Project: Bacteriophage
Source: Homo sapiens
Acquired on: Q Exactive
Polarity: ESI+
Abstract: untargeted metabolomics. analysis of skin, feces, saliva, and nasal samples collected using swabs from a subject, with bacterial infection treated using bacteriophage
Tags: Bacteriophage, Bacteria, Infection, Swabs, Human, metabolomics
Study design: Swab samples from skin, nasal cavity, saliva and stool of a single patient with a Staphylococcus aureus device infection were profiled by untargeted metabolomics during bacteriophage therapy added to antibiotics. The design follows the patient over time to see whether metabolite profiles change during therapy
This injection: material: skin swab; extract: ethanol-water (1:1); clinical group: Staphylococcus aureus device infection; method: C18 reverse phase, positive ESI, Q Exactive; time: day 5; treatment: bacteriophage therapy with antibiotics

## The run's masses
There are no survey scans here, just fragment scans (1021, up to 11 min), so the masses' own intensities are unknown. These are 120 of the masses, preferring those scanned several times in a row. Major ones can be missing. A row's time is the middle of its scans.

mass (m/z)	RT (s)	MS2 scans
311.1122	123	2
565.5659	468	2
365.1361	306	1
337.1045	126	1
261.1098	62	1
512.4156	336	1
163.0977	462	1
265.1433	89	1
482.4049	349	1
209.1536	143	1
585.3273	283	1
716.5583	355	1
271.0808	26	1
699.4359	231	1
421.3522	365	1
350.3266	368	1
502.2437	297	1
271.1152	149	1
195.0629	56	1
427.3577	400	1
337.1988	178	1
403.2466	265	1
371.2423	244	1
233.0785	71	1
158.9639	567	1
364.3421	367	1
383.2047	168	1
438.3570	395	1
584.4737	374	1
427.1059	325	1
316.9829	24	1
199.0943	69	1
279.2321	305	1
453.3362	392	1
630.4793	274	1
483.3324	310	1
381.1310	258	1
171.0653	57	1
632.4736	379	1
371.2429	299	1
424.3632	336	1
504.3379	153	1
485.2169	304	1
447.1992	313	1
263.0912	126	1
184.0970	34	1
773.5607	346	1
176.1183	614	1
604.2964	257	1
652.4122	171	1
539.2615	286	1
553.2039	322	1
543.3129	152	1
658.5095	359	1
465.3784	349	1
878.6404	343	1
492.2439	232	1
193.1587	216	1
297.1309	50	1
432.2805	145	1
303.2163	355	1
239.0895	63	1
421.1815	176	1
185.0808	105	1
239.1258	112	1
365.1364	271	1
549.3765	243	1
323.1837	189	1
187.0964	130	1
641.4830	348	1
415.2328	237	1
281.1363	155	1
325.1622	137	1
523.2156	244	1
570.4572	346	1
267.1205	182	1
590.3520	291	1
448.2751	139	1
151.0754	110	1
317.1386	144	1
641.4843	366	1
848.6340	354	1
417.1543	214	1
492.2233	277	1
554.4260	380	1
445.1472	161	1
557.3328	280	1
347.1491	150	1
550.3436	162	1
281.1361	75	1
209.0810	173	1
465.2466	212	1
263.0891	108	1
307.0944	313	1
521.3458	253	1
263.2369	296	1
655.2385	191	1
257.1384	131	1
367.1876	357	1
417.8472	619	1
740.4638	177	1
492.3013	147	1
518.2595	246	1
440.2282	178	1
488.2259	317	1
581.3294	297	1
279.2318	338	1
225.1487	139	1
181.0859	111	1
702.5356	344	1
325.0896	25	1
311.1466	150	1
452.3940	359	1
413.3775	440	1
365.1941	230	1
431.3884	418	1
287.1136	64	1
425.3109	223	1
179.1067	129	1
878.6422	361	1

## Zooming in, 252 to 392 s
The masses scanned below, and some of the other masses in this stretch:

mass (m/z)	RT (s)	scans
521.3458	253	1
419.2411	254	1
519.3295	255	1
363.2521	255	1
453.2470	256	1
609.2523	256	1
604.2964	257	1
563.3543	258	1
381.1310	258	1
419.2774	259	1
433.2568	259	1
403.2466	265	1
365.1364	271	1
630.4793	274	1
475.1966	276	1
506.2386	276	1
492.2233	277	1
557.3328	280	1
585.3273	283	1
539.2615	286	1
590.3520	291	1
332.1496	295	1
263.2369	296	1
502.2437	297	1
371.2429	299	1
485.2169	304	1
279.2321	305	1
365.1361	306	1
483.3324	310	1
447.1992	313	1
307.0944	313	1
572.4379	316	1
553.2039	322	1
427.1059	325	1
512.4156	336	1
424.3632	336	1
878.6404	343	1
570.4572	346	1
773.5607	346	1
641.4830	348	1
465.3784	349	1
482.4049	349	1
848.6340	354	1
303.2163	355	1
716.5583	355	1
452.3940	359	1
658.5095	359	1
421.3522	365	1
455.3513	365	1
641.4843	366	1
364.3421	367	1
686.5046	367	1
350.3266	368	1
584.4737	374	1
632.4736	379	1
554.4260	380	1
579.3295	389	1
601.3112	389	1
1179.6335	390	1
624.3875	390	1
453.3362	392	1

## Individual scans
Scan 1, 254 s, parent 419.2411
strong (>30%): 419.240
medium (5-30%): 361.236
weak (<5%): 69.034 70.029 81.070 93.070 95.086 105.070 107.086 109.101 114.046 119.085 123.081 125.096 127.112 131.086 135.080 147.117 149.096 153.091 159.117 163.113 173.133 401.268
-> Ion C22H36NaO6+, likely [M+Na]+ of C22H36O6; structure open. (p = 0.77).
Annotated peaks: 419.240 C22H36NaO6+ (precursor); 361.236 C20H34NaO4+ loss of C2H2O2; 173.133 C13H17+; 163.113 C11H15O+; 159.117 C12H15+; 153.091 C9H13O2+; 149.096 C10H13O+; 147.117 C11H15+; 135.080 C9H11O+; 131.086 C10H11+; 127.112 C8H15O+; 125.096 C8H13O+; 123.081 C8H11O+; 119.085 C9H11+; 109.101 C8H13+; 107.086 C8H11+; 105.070 C8H9+; 95.086 C7H11+; 93.070 C7H9+; 81.070 C6H9+; 69.034 C4H5O+
Possible structures for C22H36O6 [M+Na]+ (probability): 10-Hydroxy-18-methoxybetaenone, CCC(C)C1C(C)(O)C(=O)C2(O)CC(C)(O)CC(C)C2C1(C)C(=O)C=COC, p=0.07; CCC1OC(=O)C(C)C(O)C(C)C2OC3(OC1(C)C=C3C)C(C)CC2(C)OC, p=0.06; none of these, p=0.87

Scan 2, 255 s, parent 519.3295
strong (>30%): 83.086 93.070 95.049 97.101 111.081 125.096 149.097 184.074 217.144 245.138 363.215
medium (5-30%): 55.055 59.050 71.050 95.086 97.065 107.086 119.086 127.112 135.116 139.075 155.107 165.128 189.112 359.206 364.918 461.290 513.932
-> Formula candidates: C28H48NaO7+ 0.31. By mass alone: 149.097 C10H13O+, 127.112 C8H15O+, 125.096 C8H13O+, 119.086 C9H11+, 111.081 C7H11O+, 107.086 C8H11+, 97.101 C7H13+, 97.065 C6H9O+, 95.086 C7H11+, 95.049 C6H7O+, 93.070 C7H9+, 83.086 C6H11+, 71.050 C4H7O+, 59.050 C3H7O+.

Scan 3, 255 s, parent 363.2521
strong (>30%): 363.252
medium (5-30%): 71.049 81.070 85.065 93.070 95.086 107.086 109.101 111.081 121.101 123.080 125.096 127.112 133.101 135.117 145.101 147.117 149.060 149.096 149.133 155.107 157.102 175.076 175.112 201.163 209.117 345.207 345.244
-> Tentative composition C22H35O4+. (p = 0.68).
Annotated peaks: 363.252 C22H35O4+ (precursor); 345.244 C22H33O3+ loss of H2O; 209.117 C12H17O3+; 201.163 C15H21+; 175.112 C12H15O+; 175.076 C11H11O2+; 157.102 C12H13+; 155.107 C9H15O2+; 149.133 C11H17+; 149.096 C10H13O+; 149.060 C9H9O2+; 147.117 C11H15+; 145.101 C11H13+; 135.117 C10H15+; 133.101 C10H13+; 127.112 C8H15O+; 125.096 C8H13O+; 123.080 C8H11O+; 121.101 C9H13+; 111.081 C7H11O+; 109.101 C8H13+; 107.086 C8H11+; 95.086 C7H11+; 93.070 C7H9+; 85.065 C5H9O+; 81.070 C6H9+; 71.049 C4H7O+

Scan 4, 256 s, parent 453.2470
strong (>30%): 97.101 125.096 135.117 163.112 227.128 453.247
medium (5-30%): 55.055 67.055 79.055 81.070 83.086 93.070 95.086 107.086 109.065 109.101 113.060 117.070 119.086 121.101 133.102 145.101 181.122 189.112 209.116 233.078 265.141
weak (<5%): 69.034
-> Possibly a dimer of the ion at 227.128. Formula candidates: C24H37O8+ 0.18. By mass alone: 163.112 C11H15O+, 145.101 C11H13+, 135.117 C10H15+, 125.096 C8H13O+, 121.101 C9H13+, 119.086 C9H11+, 117.070 C9H9+, 113.060 C6H9O2+, 109.101 C8H13+, 109.065 C7H9O+, 107.086 C8H11+, 97.101 C7H13+, 95.086 C7H11+, 93.070 C7H9+, 83.086 C6H11+, 81.070 C6H9+, 79.055 C6H7+, 67.055 C5H7+, 55.055 C4H7+.

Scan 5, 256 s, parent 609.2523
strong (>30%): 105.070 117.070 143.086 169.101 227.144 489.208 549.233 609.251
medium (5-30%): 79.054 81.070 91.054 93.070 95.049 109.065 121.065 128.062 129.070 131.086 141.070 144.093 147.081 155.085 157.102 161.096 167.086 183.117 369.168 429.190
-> Ion C28H42NaO13+, likely [M+Na]+ of C28H42O13; structure open. (p = 0.84).
Annotated peaks: 609.251 C28H42NaO13+ (precursor); 549.233 C28H37O11+; 489.208 C24H34NaO9+; 369.168 C20H26NaO5+; 227.144 C16H19O+; 183.117 C14H15+; 169.101 C13H13+; 167.086 C13H11+; 161.096 C11H13O+; 157.102 C12H13+; 155.085 C12H11+; 147.081 C10H11O+; 144.093 C11H12+•; 143.086 C11H11+; 141.070 C11H9+; 131.086 C10H11+; 129.070 C10H9+; 128.062 C10H8+•; 121.065 C8H9O+; 117.070 C9H9+; 109.065 C7H9O+; 105.070 C8H9+; 95.049 C6H7O+; 93.070 C7H9+; 91.054 C7H7+; 81.070 C6H9+; 79.054 C6H7+

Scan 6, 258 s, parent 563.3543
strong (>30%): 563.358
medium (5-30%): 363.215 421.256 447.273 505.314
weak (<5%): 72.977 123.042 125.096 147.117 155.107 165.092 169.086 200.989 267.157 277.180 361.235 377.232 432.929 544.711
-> Ion C30H52NaO8+, likely [M+Na]+ of C30H52O8; structure open. (p = 0.79).
Annotated peaks: 563.358 C30H52NaO8+ (precursor); 505.314 C27H46NaO7+ loss of C3H6O; 447.273 C24H40NaO6+; 421.256 C22H38NaO6+; 377.232 C22H33O5+; 363.215 C19H32NaO5+; 361.235 C20H34NaO4+; 277.180 C17H25O3+; 267.157 C13H24NaO4+; 169.086 C9H13O3+; 165.092 C10H13O2+; 155.107 C9H15O2+; 147.117 C11H15+; 125.096 C8H13O+; 123.042 C5H8NaO2+
Possible structures for C30H52O8 [M+Na]+ (probability): CC(C)(O)C=CCC(C)(O)C1CCC(C)(C2CCC(C3(C)CCC(C(C)(O)CC=CC(C)(C)OO)O3)O2)O1, p=0.23; none of these, p=0.77

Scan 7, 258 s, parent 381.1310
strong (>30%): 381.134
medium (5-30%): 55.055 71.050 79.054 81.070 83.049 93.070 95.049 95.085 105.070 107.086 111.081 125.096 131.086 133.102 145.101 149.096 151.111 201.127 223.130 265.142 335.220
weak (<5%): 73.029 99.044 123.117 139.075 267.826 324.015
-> By mass alone: 149.096 C10H13O+, 145.101 C11H13+, 133.102 C10H13+, 131.086 C10H11+, 125.096 C8H13O+, 123.117 C9H15+, 111.081 C7H11O+, 107.086 C8H11+, 105.070 C8H9+, 99.044 C5H7O2+, 95.085 C7H11+, 95.049 C6H7O+, 93.070 C7H9+, 83.049 C5H7O+, 81.070 C6H9+, 79.054 C6H7+, 73.029 C3H5O2+, 71.050 C4H7O+, 55.055 C4H7+.

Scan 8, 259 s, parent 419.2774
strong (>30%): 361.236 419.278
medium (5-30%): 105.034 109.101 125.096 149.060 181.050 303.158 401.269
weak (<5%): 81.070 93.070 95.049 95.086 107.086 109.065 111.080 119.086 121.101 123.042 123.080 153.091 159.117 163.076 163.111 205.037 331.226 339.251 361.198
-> Ion C23H40NaO5+, likely [M+Na]+ of C23H40O5; structure open. (p = 0.76).
Annotated peaks: 419.278 C23H40NaO5+ (precursor); 361.236 C20H34NaO4+ loss of C3H6O; 361.198 C19H30NaO5+ loss of C4H10; 339.251 C18H36NaO4+ loss of C5H4O; 331.226 C19H32NaO3+ loss of C4H8O2; 181.050 C9H9O4+; 163.111 C11H15O+; 163.076 C10H11O2+; 159.117 C12H15+; 153.091 C9H13O2+; 149.060 C9H9O2+; 125.096 C8H13O+; 123.080 C8H11O+; 123.042 C5H8NaO2+; 121.101 C9H13+; 119.086 C9H11+; 111.080 C7H11O+; 109.101 C8H13+; 109.065 C7H9O+; 107.086 C8H11+; 105.034 C7H5O+; 95.086 C7H11+; 95.049 C6H7O+; 93.070 C7H9+; 81.070 C6H9+
Possible structures for C23H40O5 [M+Na]+ (probability): CC1CCC2C3(C)COC(C)(C)OC3CCC2(C)C12CCC(CO)(CCO)O2, p=0.32; CC1(C)OCC(C2(C)CCC3C4(C)CCCC(C)(C)C4C(O)C(O)C3(C)O2)O1, p=0.03; none of these, p=0.65

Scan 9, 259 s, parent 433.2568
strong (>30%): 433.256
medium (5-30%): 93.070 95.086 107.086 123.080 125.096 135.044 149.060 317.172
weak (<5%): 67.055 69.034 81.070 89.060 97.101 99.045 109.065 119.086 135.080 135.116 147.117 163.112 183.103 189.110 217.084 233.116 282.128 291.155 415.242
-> Tentative composition C23H38NaO6+. (p = 0.57).
Annotated peaks: 433.256 C23H38NaO6+ (precursor); 317.172 C17H26NaO4+; 217.084 C11H14NaO3+; 163.112 C11H15O+; 149.060 C9H9O2+; 147.117 C11H15+; 135.116 C10H15+; 135.080 C9H11O+; 135.044 C8H7O2+; 125.096 C8H13O+; 123.080 C8H11O+; 119.086 C9H11+; 109.065 C7H9O+; 107.086 C8H11+; 99.045 C5H7O2+; 97.101 C7H13+; 95.086 C7H11+; 93.070 C7H9+; 81.070 C6H9+; 69.034 C4H5O+; 67.055 C5H7+

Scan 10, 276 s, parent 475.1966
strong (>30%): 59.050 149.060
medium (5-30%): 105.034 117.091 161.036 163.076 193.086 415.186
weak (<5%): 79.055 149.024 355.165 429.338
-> Composition C25H31O9+; not identified further. This ion alone may not settle the call. (p = 0.97).
Annotated peaks: 193.086 C11H13O3+; 163.076 C10H11O2+; 149.060 C9H9O2+; 149.024 C8H5O3+; 117.091 C6H13O2+; 105.034 C7H5O+; 59.050 C3H7O+

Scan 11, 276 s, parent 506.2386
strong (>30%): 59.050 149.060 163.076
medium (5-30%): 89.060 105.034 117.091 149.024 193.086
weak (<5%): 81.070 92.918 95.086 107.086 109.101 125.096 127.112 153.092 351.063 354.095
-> Ion C26H36NO9+, likely [M+NH4]+ of C26H32O9; structure open. (p = 0.77).
Annotated peaks: 193.086 C11H13O3+; 163.076 C10H11O2+; 149.060 C9H9O2+; 149.024 C8H5O3+; 117.091 C6H13O2+; 109.101 C8H13+; 105.034 C7H5O+; 89.060 C4H9O2+; 59.050 C3H7O+
Possible structures for C26H32O9 [M+NH4]+ (probability): CCOC(=O)OCC1OC(c2ccc(CC)c(Cc3ccc4c(c3)OCCO4)c2)C(O)C(O)C1O, p=0.44; none of these, p=0.56

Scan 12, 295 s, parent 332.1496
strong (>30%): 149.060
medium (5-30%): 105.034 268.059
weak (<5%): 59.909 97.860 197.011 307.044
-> Best structure, with high confidence: Diethylene glycol dibenzoate, O=C(OCCOCCOC(=O)c1ccccc1)c1ccccc1 (C18H18O5, [M+NH4]+). (p = 0.95). Likely class: Benzene and substituted derivatives.
Annotated peaks: 149.060 C9H9O2+; 105.034 C7H5O+ benzoyl
Possible structures for C18H18O5 [M+NH4]+ (probability): Diethylene glycol dibenzoate, O=C(OCCOCCOC(=O)c1ccccc1)c1ccccc1, p=0.95; none of these, p=0.05

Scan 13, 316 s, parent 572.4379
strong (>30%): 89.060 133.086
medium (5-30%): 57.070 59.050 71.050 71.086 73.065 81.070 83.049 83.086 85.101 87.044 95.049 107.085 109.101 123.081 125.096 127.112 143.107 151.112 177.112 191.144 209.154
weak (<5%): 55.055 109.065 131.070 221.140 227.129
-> Ion C28H62NO10+, likely [M+NH4]+ of C28H58O10; structure open. (p = 0.94). Likely class: Organooxygen compounds.
Annotated peaks: 227.129 C12H19O4+; 209.154 C13H21O2+; 177.112 C8H17O4+; 151.112 C10H15O+; 143.107 C8H15O2+; 133.086 C6H13O3+; 131.070 C6H11O3+; 127.112 C8H15O+; 125.096 C8H13O+; 123.081 C8H11O+; 109.101 C8H13+; 109.065 C7H9O+; 107.085 C8H11+; 95.049 C6H7O+; 89.060 C4H9O2+; 87.044 C4H7O2+; 85.101 C6H13+; 83.086 C6H11+; 83.049 C5H7O+; 81.070 C6H9+; 73.065 C4H9O+; 71.086 C5H11+; 71.050 C4H7O+; 59.050 C3H7O+; 57.070 C4H9+; 55.055 C4H7+
Possible structures for C28H58O10 [M+NH4]+ (probability): CCCCCCCCCCOCCOCCOCCOCCOCCOCCOCCOCCOCCO, p=0.53; CC(C)CCCCCCCOCCOCCOCCOCCOCCOCCOCCOCCOCCO, p=0.04; none of these, p=0.43

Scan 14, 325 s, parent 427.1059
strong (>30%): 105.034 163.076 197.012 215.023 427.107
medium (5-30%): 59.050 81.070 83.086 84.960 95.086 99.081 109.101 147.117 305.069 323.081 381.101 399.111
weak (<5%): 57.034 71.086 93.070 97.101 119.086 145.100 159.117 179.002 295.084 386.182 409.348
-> The ion is best explained as C19H23O9S+.
Annotated peaks: 427.107 C19H23O9S+ (precursor); 399.111 C18H23O8S+ loss of CO; 381.101 C18H21O7S+ loss of CH2O2; 305.069 C12H17O7S+; 295.084 C11H19O7S+; 215.023 C5H11O7S+; 197.012 C5H9O6S+; 179.002 C5H7O5S+; 163.076 C10H11O2+; 159.117 C12H15+; 147.117 C11H15+; 145.100 C11H13+; 119.086 C9H11+; 109.101 C8H13+; 105.034 C7H5O+; 99.081 C6H11O+; 97.101 C7H13+; 95.086 C7H11+; 93.070 C7H9+; 83.086 C6H11+; 81.070 C6H9+; 59.050 C3H7O+; 57.034 C3H5O+

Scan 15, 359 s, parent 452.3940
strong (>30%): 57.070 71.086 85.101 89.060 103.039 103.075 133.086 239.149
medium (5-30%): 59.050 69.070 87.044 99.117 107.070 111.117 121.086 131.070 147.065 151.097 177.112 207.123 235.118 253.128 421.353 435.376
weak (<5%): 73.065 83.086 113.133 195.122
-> Ion C24H54NO6+, likely [M+NH4]+ of C24H50O6; structure open. (p = 0.93).
Annotated peaks: 421.353 C23H49O6+ loss of CH5N; 239.149 C10H23O6+; 207.123 C9H19O5+; 195.122 C8H19O5+; 151.097 C6H15O4+; 147.065 C6H11O4+; 131.070 C6H11O3+; 121.086 C5H13O3+; 113.133 C8H17+; 111.117 C8H15+; 107.070 C4H11O3+; 103.075 C5H11O2+; 103.039 C4H7O3+; 99.117 C7H15+; 87.044 C4H7O2+; 85.101 C6H13+; 83.086 C6H11+; 71.086 C5H11+; 69.070 C5H9+; 59.050 C3H7O+; 57.070 C4H9+
Possible structures for C24H50O6 [M+NH4]+ (probability): CCCCCCCCCCCCCCOCCOCCOCCOCCOCCO, p=0.49; none of these, p=0.51

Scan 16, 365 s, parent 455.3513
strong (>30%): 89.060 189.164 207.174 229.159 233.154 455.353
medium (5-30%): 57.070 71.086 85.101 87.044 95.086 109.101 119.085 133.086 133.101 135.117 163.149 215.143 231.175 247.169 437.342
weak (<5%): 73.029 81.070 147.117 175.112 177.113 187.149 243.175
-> Composition C30H47O3+; not identified further. (p = 1.00). Likely class: Prenol lipids.
Annotated peaks: 455.353 C30H47O3+ (precursor); 437.342 C30H45O2+ loss of H2O; 247.169 C16H23O2+; 233.154 C15H21O2+; 231.175 C16H23O+; 229.159 C16H21O+; 215.143 C15H19O+; 207.174 C14H23O+; 189.164 C14H21+; 187.149 C14H19+; 175.112 C12H15O+; 163.149 C12H19+; 147.117 C11H15+; 135.117 C10H15+; 133.101 C10H13+; 119.085 C9H11+; 109.101 C8H13+; 95.086 C7H11+; 87.044 C4H7O2+; 85.101 C6H13+; 71.086 C5H11+; 57.070 C4H9+

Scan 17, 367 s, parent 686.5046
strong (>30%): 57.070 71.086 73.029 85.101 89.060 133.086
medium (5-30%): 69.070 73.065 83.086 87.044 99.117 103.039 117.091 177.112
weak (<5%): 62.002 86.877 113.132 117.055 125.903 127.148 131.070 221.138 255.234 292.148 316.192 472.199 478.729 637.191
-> Ion C34H72NO12+, likely [M+NH4]+ of C34H68O12; structure open. (p = 0.97). Likely class: Carboxylic acids and derivatives.
Annotated peaks: 177.112 C8H17O4+; 133.086 C6H13O3+; 127.148 C9H19+; 117.091 C6H13O2+; 103.039 C4H7O3+; 99.117 C7H15+; 89.060 C4H9O2+; 87.044 C4H7O2+; 85.101 C6H13+; 83.086 C6H11+; 73.065 C4H9O+; 73.029 C3H5O2+; 71.086 C5H11+; 69.070 C5H9+; 57.070 C4H9+
Possible structures for C34H68O12 [M+NH4]+ (probability): CCCCCCCCCCCCCOCCOCCOCCOCCOCCOCCOCCOCCOCCOCCC(=O)O, p=0.17; CCCCCCCCCCCCCOCCOCCOCCOCCOCCOCCOCCOCCOCCOCCOC=O (in silico), p=0.12; none of these, p=0.71

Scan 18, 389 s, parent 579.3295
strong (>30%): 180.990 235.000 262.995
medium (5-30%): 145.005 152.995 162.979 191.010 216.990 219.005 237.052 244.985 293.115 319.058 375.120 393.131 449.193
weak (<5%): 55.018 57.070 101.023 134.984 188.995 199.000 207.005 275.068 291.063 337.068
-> Tentative composition C28H52O10P+. (p = 0.67).
Annotated peaks: 449.193 C20H34O9P+; 393.131 C16H26O9P+; 293.115 C12H22O6P+; 262.995 C8H8O8P+; 244.985 C8H6O7P+; 237.052 C8H14O6P+; 235.000 C7H8O7P+; 219.005 C7H8O6P+; 216.990 C7H6O6P+; 207.005 C6H8O6P+; 199.000 C4H8O7P+; 191.010 C6H8O5P+; 180.990 C4H6O6P+; 162.979 C4H4O5P+; 152.995 C3H6O5P+; 145.005 C5H6O3P+; 57.070 C4H9+; 55.018 C3H3O+

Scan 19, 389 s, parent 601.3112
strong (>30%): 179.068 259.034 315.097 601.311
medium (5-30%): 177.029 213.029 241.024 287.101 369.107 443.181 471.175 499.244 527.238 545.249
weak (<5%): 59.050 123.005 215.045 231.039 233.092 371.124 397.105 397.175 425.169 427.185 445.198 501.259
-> Ion C28H51NaO10P+, likely [M+Na]+ of C28H51O10P; structure open. (p = 0.82).
Annotated peaks: 601.311 C28H51NaO10P+ (precursor); 545.249 C24H43NaO10P+ loss of C4H8; 527.238 C24H41NaO9P+ loss of C4H10O; 499.244 C23H41NaO8P+; 471.175 C20H33NaO9P+; 443.181 C19H33NaO8P+; 369.107 C15H23NaO7P+; 315.097 C12H21NaO6P+; 259.034 C8H13NaO6P+; 241.024 C8H11NaO5P+; 231.039 C7H13NaO5P+; 215.045 C7H13NaO4P+; 213.029 C7H11NaO4P+; 179.068 C8H12NaO3+; 177.029 C4H11NaO4P+; 59.050 C3H7O+

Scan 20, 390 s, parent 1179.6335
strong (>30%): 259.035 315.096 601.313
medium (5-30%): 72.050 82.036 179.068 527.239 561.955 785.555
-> Comes out with scan 19, and the two masses fit one molecule, C28H51O10P, as [M+Na]+ there and [2M+Na]+ here. So this ion is probably C56H102NaO20P2+.

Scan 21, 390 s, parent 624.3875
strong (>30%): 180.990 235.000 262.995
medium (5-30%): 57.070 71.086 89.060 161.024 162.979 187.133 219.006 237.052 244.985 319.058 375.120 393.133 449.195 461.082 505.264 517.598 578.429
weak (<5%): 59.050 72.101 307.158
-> Tentative composition C30H59NO10P+. (p = 0.67).
Annotated peaks: 319.058 C12H16O8P+; 262.995 C8H8O8P+; 244.985 C8H6O7P+; 237.052 C8H14O6P+; 235.000 C7H8O7P+; 219.006 C7H8O6P+; 187.133 C10H19O3+; 180.990 C4H6O6P+; 162.979 C4H4O5P+; 161.024 C9H5O3+; 89.060 C4H9O2+; 71.086 C5H11+; 59.050 C3H7O+; 57.070 C4H9+

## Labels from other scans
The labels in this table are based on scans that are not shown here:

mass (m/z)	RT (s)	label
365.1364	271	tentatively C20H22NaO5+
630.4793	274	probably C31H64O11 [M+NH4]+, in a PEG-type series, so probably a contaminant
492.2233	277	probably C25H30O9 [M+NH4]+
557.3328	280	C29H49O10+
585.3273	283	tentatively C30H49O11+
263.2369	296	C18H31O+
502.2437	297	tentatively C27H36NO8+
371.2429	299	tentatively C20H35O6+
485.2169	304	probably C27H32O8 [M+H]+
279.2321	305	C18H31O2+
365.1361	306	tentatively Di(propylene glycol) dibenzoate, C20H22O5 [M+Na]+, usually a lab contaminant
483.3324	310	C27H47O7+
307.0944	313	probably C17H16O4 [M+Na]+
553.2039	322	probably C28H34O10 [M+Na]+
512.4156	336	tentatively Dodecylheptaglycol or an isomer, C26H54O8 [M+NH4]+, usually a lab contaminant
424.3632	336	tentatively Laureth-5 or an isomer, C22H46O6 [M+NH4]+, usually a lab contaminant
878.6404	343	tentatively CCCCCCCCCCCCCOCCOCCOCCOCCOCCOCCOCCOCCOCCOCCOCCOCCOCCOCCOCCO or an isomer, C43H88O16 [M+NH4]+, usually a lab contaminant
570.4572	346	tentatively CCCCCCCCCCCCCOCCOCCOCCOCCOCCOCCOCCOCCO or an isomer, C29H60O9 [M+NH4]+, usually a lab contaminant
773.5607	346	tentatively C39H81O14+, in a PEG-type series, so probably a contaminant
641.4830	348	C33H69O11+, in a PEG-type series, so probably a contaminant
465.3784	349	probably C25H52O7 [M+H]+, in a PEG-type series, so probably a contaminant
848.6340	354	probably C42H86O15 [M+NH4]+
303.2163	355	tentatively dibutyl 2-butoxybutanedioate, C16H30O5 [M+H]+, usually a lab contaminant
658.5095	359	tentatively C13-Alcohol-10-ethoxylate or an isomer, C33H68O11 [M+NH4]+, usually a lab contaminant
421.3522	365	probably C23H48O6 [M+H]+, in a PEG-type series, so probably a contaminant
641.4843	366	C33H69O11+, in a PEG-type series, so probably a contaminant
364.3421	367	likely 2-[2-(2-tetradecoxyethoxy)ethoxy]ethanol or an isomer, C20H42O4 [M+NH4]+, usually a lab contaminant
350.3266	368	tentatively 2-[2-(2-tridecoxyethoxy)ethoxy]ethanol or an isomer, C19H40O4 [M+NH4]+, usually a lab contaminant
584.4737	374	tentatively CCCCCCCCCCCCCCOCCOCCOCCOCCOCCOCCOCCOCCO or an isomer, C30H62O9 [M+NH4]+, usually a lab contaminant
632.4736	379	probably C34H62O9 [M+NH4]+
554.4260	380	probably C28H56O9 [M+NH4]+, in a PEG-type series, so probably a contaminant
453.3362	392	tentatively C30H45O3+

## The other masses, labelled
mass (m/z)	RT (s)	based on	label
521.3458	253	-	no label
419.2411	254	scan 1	probably C22H36O6 [M+Na]+
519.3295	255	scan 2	no label
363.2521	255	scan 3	tentatively C22H35O4+
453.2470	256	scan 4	no label
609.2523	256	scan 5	probably C28H42O13 [M+Na]+
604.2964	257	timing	probably [M+NH4]+ of the molecule that gives 609.2523 (C28H42O13)
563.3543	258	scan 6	probably C30H52O8 [M+Na]+
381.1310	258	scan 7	no label
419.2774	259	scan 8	probably C23H40O5 [M+Na]+
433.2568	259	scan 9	tentatively C23H38NaO6+
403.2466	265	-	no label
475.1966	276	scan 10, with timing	probably [M+H]+ of the molecule that gives 492.2233 (C25H30O9)
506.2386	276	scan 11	probably C26H32O9 [M+NH4]+
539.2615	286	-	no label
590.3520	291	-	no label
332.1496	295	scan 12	Diethylene glycol dibenzoate, C18H18O5 [M+NH4]+, usually a lab contaminant
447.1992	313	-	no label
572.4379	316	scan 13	probably C28H58O10 [M+NH4]+
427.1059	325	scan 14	C19H23O9S+
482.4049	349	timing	probably [M+NH4]+ of the molecule that gives 465.3784 (C25H52O7), in a PEG-type series, so probably a contaminant
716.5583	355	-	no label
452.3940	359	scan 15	probably C24H50O6 [M+NH4]+, in a PEG-type series, so probably a contaminant
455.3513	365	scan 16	C30H47O3+
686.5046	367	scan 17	probably C34H68O12 [M+NH4]+
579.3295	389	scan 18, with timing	probably [M+H]+ of the molecule that gives 601.3112 (C28H51O10P)
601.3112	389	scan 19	probably C28H51O10P [M+Na]+
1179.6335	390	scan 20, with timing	probably [2M+Na]+ of the molecule that gives 601.3112 (C28H51O10P)
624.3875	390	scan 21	tentatively C30H59NO10P+

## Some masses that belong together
- At 256 s, 2 masses probably come from one molecule, C28H42O13: 609.2523 [M+Na]+ and 604.2964 [M+NH4]+.
- At 277 s, 2 masses probably come from one molecule, C25H30O9: 492.2233 [M+NH4]+ and 475.1966 [M+H]+.
- At 349 s, 2 masses probably come from one molecule, C25H52O7, in a PEG-type series, so probably a contaminant: 465.3784 [M+H]+ and 482.4049 [M+NH4]+.
- At 389 s, 3 masses probably come from one molecule, C28H51O10P: 601.3112 [M+Na]+, 579.3295 [M+H]+ and 1179.6335 [2M+Na]+.